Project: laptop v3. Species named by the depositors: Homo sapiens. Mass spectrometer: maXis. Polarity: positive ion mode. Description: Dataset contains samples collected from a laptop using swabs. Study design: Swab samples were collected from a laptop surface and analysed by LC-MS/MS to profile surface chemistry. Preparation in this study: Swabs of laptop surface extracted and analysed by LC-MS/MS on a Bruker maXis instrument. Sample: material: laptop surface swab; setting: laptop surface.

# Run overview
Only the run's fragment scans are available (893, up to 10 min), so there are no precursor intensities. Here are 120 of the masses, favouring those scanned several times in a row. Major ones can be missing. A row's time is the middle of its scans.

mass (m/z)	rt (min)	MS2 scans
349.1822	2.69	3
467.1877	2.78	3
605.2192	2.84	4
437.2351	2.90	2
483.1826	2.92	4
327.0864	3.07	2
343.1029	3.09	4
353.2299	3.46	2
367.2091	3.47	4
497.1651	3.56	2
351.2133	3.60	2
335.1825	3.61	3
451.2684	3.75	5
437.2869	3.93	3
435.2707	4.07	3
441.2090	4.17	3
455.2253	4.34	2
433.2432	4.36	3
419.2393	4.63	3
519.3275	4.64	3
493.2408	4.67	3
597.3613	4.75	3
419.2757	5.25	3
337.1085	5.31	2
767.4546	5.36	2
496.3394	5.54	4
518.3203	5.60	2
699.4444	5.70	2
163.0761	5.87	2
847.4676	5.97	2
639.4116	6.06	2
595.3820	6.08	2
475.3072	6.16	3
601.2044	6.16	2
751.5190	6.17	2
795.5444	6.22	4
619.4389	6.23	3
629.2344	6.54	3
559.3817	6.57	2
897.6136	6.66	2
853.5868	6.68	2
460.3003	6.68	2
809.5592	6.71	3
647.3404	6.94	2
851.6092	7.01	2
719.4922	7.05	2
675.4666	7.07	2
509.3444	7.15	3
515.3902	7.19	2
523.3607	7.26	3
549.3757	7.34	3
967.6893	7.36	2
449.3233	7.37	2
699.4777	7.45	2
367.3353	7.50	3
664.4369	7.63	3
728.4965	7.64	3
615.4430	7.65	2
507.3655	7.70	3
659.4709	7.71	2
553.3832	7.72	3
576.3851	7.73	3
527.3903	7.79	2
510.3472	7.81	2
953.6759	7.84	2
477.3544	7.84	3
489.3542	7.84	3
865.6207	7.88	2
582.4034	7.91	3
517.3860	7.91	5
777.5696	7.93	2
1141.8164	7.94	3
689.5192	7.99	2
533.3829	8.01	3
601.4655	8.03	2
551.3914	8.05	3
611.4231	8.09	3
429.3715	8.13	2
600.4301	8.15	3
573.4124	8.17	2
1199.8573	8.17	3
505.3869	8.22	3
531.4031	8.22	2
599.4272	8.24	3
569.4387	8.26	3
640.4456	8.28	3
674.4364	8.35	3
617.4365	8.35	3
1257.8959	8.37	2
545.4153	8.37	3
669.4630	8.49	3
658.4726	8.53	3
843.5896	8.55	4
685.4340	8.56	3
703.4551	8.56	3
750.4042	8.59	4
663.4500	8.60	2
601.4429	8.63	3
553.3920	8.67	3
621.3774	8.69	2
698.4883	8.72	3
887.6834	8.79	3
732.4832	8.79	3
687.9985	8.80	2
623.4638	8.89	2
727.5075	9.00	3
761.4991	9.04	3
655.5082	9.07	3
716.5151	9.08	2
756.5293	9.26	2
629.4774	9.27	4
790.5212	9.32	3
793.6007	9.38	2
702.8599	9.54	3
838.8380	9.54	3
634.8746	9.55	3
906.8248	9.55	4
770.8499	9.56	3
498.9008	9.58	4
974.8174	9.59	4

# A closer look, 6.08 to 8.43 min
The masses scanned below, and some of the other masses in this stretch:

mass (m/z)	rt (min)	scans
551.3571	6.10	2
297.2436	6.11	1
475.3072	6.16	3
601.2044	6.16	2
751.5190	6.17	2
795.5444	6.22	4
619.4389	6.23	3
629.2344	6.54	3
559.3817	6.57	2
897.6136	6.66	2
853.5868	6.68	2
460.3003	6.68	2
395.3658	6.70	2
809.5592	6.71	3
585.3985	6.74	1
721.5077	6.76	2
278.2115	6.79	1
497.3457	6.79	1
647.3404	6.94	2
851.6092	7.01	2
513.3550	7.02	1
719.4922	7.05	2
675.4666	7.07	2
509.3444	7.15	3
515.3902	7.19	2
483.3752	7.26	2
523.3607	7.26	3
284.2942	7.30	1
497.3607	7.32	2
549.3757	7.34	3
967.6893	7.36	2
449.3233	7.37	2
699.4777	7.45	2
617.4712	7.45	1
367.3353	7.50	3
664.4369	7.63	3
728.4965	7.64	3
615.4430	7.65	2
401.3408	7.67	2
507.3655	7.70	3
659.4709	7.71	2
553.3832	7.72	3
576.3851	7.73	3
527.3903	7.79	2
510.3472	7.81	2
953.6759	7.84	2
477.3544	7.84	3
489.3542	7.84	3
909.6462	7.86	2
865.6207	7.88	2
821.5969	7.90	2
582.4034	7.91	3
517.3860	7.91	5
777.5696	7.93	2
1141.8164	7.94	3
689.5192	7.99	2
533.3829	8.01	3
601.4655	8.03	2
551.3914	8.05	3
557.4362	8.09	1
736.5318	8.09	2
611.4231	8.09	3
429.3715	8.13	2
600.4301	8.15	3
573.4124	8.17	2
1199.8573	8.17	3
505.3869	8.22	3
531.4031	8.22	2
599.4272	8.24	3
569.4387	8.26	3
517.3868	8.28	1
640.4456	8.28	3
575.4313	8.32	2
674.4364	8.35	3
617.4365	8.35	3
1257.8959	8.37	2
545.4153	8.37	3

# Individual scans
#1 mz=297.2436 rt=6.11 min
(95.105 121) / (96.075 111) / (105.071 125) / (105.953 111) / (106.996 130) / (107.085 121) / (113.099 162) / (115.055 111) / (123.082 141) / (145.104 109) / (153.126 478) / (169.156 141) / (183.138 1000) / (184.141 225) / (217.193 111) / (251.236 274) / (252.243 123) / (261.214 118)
Ion formula probably C18H33O3+.

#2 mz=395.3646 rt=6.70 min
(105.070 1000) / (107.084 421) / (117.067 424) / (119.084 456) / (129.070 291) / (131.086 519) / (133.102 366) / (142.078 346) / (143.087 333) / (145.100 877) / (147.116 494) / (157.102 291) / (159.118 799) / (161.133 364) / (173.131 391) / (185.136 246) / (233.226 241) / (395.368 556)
C29H47+; most likely C29H50O2 as [M+H-2H2O]+. No structure assigned.

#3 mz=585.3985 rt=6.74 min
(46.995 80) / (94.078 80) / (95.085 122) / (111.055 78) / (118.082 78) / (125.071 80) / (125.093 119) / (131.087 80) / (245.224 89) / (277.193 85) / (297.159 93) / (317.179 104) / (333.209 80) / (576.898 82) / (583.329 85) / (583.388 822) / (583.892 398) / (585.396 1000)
By mass alone: 111.055 C5H7N2O+, 95.085 C7H11+.

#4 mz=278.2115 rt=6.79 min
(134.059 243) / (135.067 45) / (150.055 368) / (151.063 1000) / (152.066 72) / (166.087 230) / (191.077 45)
2-Ethylhexyl 4-(dimethylamino)benzoate, C17H27NO2, [M+H]+, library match (level 2). SMILES CCCCC(CC)COC(=O)c1ccc(N(C)C)cc1 Alternative with the same formula: Terbucarb (CNC(=O)Oc1c(C(C)(C)C)cc(C)cc1C(C)(C)C).
Annotated peaks: 150.055 C8H8NO2+ | 151.063 C8H9NO2+• | 166.087 C9H12NO2+

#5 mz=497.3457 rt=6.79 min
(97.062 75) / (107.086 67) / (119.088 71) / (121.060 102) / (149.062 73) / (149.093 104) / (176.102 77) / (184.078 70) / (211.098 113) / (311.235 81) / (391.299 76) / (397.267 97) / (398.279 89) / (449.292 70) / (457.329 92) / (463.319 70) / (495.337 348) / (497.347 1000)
By mass alone: 107.086 C8H11+.

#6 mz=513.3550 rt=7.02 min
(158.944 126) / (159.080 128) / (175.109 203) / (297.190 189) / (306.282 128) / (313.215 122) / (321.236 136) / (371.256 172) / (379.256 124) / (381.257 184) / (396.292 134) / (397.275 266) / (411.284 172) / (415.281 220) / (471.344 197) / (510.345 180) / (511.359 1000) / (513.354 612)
Mass differences fit C2H2O to 471.344.

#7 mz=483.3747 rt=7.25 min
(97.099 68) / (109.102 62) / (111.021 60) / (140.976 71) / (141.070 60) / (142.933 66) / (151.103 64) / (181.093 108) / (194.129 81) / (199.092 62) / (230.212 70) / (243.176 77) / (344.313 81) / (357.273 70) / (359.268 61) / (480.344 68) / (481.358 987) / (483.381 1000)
By mass alone: 141.070 C11H9+, 109.102 C8H13+.

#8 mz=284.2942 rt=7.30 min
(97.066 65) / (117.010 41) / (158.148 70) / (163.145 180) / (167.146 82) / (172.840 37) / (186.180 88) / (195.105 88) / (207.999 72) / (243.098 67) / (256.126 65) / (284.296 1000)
Ion formula probably C18H38NO+.

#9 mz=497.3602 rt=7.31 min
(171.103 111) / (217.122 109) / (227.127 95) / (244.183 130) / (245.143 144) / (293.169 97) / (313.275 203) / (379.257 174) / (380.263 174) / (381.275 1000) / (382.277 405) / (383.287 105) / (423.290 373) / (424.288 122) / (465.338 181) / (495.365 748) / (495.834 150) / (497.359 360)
No confident match or formula.

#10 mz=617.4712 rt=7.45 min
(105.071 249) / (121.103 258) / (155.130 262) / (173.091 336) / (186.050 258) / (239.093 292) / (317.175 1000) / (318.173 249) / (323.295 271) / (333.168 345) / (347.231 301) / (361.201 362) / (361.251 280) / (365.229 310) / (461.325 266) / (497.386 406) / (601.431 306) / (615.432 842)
By mass alone: 105.071 C8H9+.

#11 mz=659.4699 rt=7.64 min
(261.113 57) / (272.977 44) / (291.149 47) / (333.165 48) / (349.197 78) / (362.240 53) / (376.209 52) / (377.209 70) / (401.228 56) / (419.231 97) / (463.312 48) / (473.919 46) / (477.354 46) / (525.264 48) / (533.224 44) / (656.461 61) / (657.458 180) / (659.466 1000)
Not annotated.

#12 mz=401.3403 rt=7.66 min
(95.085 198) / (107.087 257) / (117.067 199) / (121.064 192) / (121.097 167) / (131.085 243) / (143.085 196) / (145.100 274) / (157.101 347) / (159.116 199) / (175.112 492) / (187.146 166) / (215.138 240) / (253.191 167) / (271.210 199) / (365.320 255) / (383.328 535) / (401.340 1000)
Ion formula C27H45O2+; adduct and structure open.
Candidates for C27H44O2 [M+H]+, with the chance of each: 0.19 alfacalcidol, C=C1C(=CC=C2CCCC3(C)C2CCC3C(C)CCCC(C)C)CC(O)CC1O | 0.11 7-Oxocholesterol, CC(C)CCCC(C)C1CCC2C3C(=O)C=C4CC(O)CCC4(C)C3CCC12C | 0.05 CC(C)CCCC(C)C1CCC2C3CC4=C5CC(O)CC(O4)C5(C)C3CCC12C | 0.65 none of these
Annotated peaks: 95.085 C7H11+ | 107.087 C8H11+ | 121.064 C8H9O+ | 131.085 C10H11+ | 143.085 C11H11+ | 157.101 C12H13+ | 159.116 C12H15+ | 175.112 C12H15O+ | 365.320 C27H41+ loss of 2 H2O | 383.328 C27H43O+ loss of H2O | 401.340 C27H45O2+ precursor

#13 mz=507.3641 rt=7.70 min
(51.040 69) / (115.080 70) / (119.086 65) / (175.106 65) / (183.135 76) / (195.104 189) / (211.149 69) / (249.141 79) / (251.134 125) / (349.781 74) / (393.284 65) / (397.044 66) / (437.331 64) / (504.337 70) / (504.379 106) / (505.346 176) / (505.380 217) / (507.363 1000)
By mass alone: 119.086 C9H11+.

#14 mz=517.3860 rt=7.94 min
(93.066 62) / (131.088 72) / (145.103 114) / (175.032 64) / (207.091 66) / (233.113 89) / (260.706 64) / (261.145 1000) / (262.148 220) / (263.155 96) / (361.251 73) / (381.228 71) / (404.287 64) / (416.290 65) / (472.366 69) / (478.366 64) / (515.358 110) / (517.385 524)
C30H54NaO5+; most likely C30H54O5 as [M+Na]+. No structure assigned. A better scan would help confirm this.
Annotated peaks: 261.145 C14H22NaO3+ | 517.385 C30H54NaO5+ precursor

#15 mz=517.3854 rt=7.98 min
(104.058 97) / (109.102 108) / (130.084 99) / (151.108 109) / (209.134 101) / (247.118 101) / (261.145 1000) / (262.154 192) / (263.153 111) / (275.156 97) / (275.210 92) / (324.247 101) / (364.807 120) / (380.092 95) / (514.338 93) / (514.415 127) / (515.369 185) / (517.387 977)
C30H54NaO5+; most likely C30H54O5 as [M+Na]+. No structure assigned. A better scan would help confirm this.
Annotated peaks: 109.102 C8H13+ | 209.134 C16H17+ | 261.145 C14H22NaO3+ | 517.387 C30H54NaO5+ precursor

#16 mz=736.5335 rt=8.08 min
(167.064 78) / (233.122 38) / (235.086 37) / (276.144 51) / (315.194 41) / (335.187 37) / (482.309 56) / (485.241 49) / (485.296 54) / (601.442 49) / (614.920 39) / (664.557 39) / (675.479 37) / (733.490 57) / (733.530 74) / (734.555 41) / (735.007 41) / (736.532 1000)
Ion formula C40H75NNaO9+; adduct and structure open. This ion alone may not settle the call.

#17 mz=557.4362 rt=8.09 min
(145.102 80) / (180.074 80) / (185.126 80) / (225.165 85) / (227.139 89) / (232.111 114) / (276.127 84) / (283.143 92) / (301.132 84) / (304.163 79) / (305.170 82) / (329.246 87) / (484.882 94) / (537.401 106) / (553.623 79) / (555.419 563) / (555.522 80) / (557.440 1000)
By mass alone: 145.102 C11H13+.

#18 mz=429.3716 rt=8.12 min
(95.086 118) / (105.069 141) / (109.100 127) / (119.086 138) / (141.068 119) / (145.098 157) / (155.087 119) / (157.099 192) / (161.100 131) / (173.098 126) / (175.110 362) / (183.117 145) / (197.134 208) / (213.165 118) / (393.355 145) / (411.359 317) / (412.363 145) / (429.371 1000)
Ion formula C29H49O2+; adduct and structure open. A better scan would help confirm this.

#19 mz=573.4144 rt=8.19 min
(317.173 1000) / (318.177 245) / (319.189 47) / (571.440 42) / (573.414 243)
C33H58NaO6+; most likely C33H58O6 as [M+Na]+. No structure assigned.
Annotated peaks: 317.173 C17H26NaO4+ | 573.414 C33H58NaO6+ precursor

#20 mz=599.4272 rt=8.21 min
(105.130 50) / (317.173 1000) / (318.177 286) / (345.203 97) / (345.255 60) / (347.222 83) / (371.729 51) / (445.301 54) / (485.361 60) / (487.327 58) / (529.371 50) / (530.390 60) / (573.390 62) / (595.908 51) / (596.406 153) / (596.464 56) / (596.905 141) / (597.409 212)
Ion formula probably C35H60NaO6+. A better scan would help confirm this.
Annotated peaks: 345.203 C19H30NaO4+ | 347.222 C21H31O4+

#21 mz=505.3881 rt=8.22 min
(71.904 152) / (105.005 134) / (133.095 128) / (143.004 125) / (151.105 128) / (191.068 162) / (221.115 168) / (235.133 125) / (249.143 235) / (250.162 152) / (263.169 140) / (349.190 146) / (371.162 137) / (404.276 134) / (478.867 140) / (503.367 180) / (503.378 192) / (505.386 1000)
Ion formula probably C31H53O5+. A better scan would help confirm this. Some main peaks are unassigned, so the spectrum may be mixed.

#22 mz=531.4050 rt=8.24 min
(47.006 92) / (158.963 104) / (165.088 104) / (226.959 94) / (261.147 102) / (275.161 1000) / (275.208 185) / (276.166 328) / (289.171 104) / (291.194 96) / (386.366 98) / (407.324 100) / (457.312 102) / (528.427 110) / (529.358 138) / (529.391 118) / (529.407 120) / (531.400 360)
Ion formula probably C33H55O5+. Some main peaks are unassigned, so the spectrum may be mixed.

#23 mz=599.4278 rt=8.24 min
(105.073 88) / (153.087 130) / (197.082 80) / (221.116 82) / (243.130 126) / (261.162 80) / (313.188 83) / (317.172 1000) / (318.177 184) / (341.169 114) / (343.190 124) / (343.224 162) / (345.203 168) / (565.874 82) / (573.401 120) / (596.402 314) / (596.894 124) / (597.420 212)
Ion formula probably C35H60NaO6+.
Annotated peaks: 221.116 C13H17O3+ | 317.172 C17H26NaO4+ | 343.190 C19H28NaO4+ | 343.224 C20H32NaO3+ | 345.203 C19H30NaO4+

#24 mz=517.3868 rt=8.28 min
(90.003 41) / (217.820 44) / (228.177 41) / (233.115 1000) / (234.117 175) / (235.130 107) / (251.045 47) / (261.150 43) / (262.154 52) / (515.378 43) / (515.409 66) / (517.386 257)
C30H54NaO5+; most likely C30H54O5 as [M+Na]+. No structure assigned. A better scan would help confirm this.
Annotated peaks: 233.115 C12H18NaO3+ | 235.130 C12H20NaO3+ | 517.386 C30H54NaO5+ precursor

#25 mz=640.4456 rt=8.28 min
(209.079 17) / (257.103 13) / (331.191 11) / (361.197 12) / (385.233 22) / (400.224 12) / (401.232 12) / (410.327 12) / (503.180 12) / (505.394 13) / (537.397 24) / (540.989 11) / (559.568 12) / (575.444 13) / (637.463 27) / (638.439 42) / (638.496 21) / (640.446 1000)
Ion formula probably C37H64NNaO4P+. A better scan would help confirm this.

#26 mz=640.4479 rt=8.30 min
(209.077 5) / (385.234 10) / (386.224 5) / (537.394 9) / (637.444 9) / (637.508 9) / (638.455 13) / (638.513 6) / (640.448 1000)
Ion formula probably C37H64NNaO4P+. A better scan would help confirm this.

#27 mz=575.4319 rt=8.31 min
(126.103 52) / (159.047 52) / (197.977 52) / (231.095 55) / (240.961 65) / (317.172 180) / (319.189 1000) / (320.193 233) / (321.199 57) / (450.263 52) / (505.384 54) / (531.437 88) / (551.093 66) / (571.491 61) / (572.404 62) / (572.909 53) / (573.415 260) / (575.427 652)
Ion formula probably C35H59O6+. A better scan would help confirm this.
Annotated peaks: 319.189 C19H27O4+ | 531.437 C34H59O4+ loss of CO2 | 575.427 C35H59O6+ precursor

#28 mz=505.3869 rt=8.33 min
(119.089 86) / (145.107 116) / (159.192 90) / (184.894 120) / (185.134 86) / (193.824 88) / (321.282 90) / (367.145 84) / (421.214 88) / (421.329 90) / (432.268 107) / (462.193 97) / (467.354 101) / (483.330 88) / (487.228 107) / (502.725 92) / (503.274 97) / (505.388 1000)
Ion formula probably C31H53O5+. A better scan would help confirm this.

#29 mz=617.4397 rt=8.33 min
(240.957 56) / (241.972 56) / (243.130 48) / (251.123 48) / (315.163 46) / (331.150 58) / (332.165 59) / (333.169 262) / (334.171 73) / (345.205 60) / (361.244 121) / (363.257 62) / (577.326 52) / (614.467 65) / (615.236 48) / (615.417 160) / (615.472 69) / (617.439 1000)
Ion formula probably C35H62NaO7+. This ion alone may not settle the call.

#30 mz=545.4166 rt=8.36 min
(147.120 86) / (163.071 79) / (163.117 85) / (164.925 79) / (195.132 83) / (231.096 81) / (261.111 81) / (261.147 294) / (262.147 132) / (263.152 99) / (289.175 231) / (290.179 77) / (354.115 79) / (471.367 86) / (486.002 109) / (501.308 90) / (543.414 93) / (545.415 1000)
Ion formula probably C32H58NaO5+. A better scan would help confirm this.

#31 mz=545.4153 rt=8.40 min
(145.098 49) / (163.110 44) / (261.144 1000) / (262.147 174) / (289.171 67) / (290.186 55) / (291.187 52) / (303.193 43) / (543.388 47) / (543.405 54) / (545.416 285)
Ion formula probably C32H58NaO5+.

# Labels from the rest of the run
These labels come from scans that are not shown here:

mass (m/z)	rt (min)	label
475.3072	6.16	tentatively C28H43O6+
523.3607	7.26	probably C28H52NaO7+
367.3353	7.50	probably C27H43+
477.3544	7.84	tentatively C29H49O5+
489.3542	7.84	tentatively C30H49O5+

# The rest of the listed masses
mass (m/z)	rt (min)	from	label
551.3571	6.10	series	likely an ethoxylated polymer, one of a series 44.026 Da apart in neutral mass
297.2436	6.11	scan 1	tentatively C18H33O3+
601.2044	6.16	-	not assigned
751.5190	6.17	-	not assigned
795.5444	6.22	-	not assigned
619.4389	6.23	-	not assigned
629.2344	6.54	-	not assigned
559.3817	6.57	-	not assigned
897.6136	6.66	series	likely an ethoxylated polymer, one of a series 44.026 Da apart in neutral mass
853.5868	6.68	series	likely an ethoxylated polymer, one of a series 44.026 Da apart in neutral mass
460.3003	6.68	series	likely an ethoxylated polymer, one of a series 44.026 Da apart in neutral mass
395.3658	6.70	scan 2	probably C29H50O2 [M+H-2H2O]+
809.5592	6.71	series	likely an ethoxylated polymer, one of a series 44.026 Da apart in neutral mass
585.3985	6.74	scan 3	not assigned
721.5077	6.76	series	likely an ethoxylated polymer, one of a series 44.026 Da apart in neutral mass
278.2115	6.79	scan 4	putatively 2-Ethylhexyl 4-(dimethylamino)benzoate or an isomer, C17H27NO2 [M+H]+
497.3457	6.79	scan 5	not assigned
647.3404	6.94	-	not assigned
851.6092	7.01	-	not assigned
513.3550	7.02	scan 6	not assigned
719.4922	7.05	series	likely an ethoxylated polymer, one of a series 44.026 Da apart in neutral mass
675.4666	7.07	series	likely an ethoxylated polymer, one of a series 44.026 Da apart in neutral mass
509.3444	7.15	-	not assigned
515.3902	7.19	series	likely an ethoxylated polymer, one of a series 44.026 Da apart in neutral mass
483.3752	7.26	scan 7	not assigned
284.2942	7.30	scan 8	tentatively C18H38NO+
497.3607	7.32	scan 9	not assigned
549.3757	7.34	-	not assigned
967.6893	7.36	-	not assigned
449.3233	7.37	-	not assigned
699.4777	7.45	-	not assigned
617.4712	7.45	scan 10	not assigned
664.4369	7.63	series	likely an ethoxylated polymer, one of a series 44.026 Da apart in neutral mass
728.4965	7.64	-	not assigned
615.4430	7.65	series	likely an ethoxylated polymer, one of a series 44.026 Da apart in neutral mass
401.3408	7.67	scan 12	C27H45O2+
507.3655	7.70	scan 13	not assigned
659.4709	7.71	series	likely an ethoxylated polymer, one of a series 44.026 Da apart in neutral mass
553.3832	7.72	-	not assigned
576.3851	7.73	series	likely an ethoxylated polymer, one of a series 44.026 Da apart in neutral mass
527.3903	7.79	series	likely an ethoxylated polymer, one of a series 44.026 Da apart in neutral mass
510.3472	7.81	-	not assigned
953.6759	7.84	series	likely an ethoxylated polymer, one of a series 44.026 Da apart in neutral mass
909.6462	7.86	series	likely an ethoxylated polymer, one of a series 44.026 Da apart in neutral mass
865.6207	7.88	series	likely an ethoxylated polymer, one of a series 44.026 Da apart in neutral mass
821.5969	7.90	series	likely an ethoxylated polymer, one of a series 44.026 Da apart in neutral mass
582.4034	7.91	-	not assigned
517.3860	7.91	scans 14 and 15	probably C30H54O5 [M+Na]+
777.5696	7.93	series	likely an ethoxylated polymer, one of a series 44.026 Da apart in neutral mass
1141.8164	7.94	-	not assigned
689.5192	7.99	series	likely an ethoxylated polymer, one of a series 44.026 Da apart in neutral mass
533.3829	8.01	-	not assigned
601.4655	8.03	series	likely an ethoxylated polymer, one of a series 44.026 Da apart in neutral mass
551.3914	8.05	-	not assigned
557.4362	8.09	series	likely an ethoxylated polymer, one of a series 44.026 Da apart in neutral mass
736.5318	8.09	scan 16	probably C40H75NNaO9+
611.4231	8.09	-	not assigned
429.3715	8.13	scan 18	probably C29H49O2+
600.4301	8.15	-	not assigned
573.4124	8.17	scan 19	probably C33H58O6 [M+Na]+
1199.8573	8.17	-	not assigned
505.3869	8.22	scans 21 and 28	tentatively C31H53O5+ (the spectrum may be mixed)
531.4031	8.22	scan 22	tentatively C33H55O5+ (the spectrum may be mixed)
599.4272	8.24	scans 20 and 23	tentatively C35H60NaO6+
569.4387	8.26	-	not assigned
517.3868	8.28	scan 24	probably C30H54O5 [M+Na]+
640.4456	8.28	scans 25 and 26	tentatively C37H64NNaO4P+
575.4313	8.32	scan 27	tentatively C35H59O6+
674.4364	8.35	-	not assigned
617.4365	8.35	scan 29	tentatively C35H62NaO7+
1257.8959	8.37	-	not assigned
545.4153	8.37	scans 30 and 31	tentatively C32H58NaO5+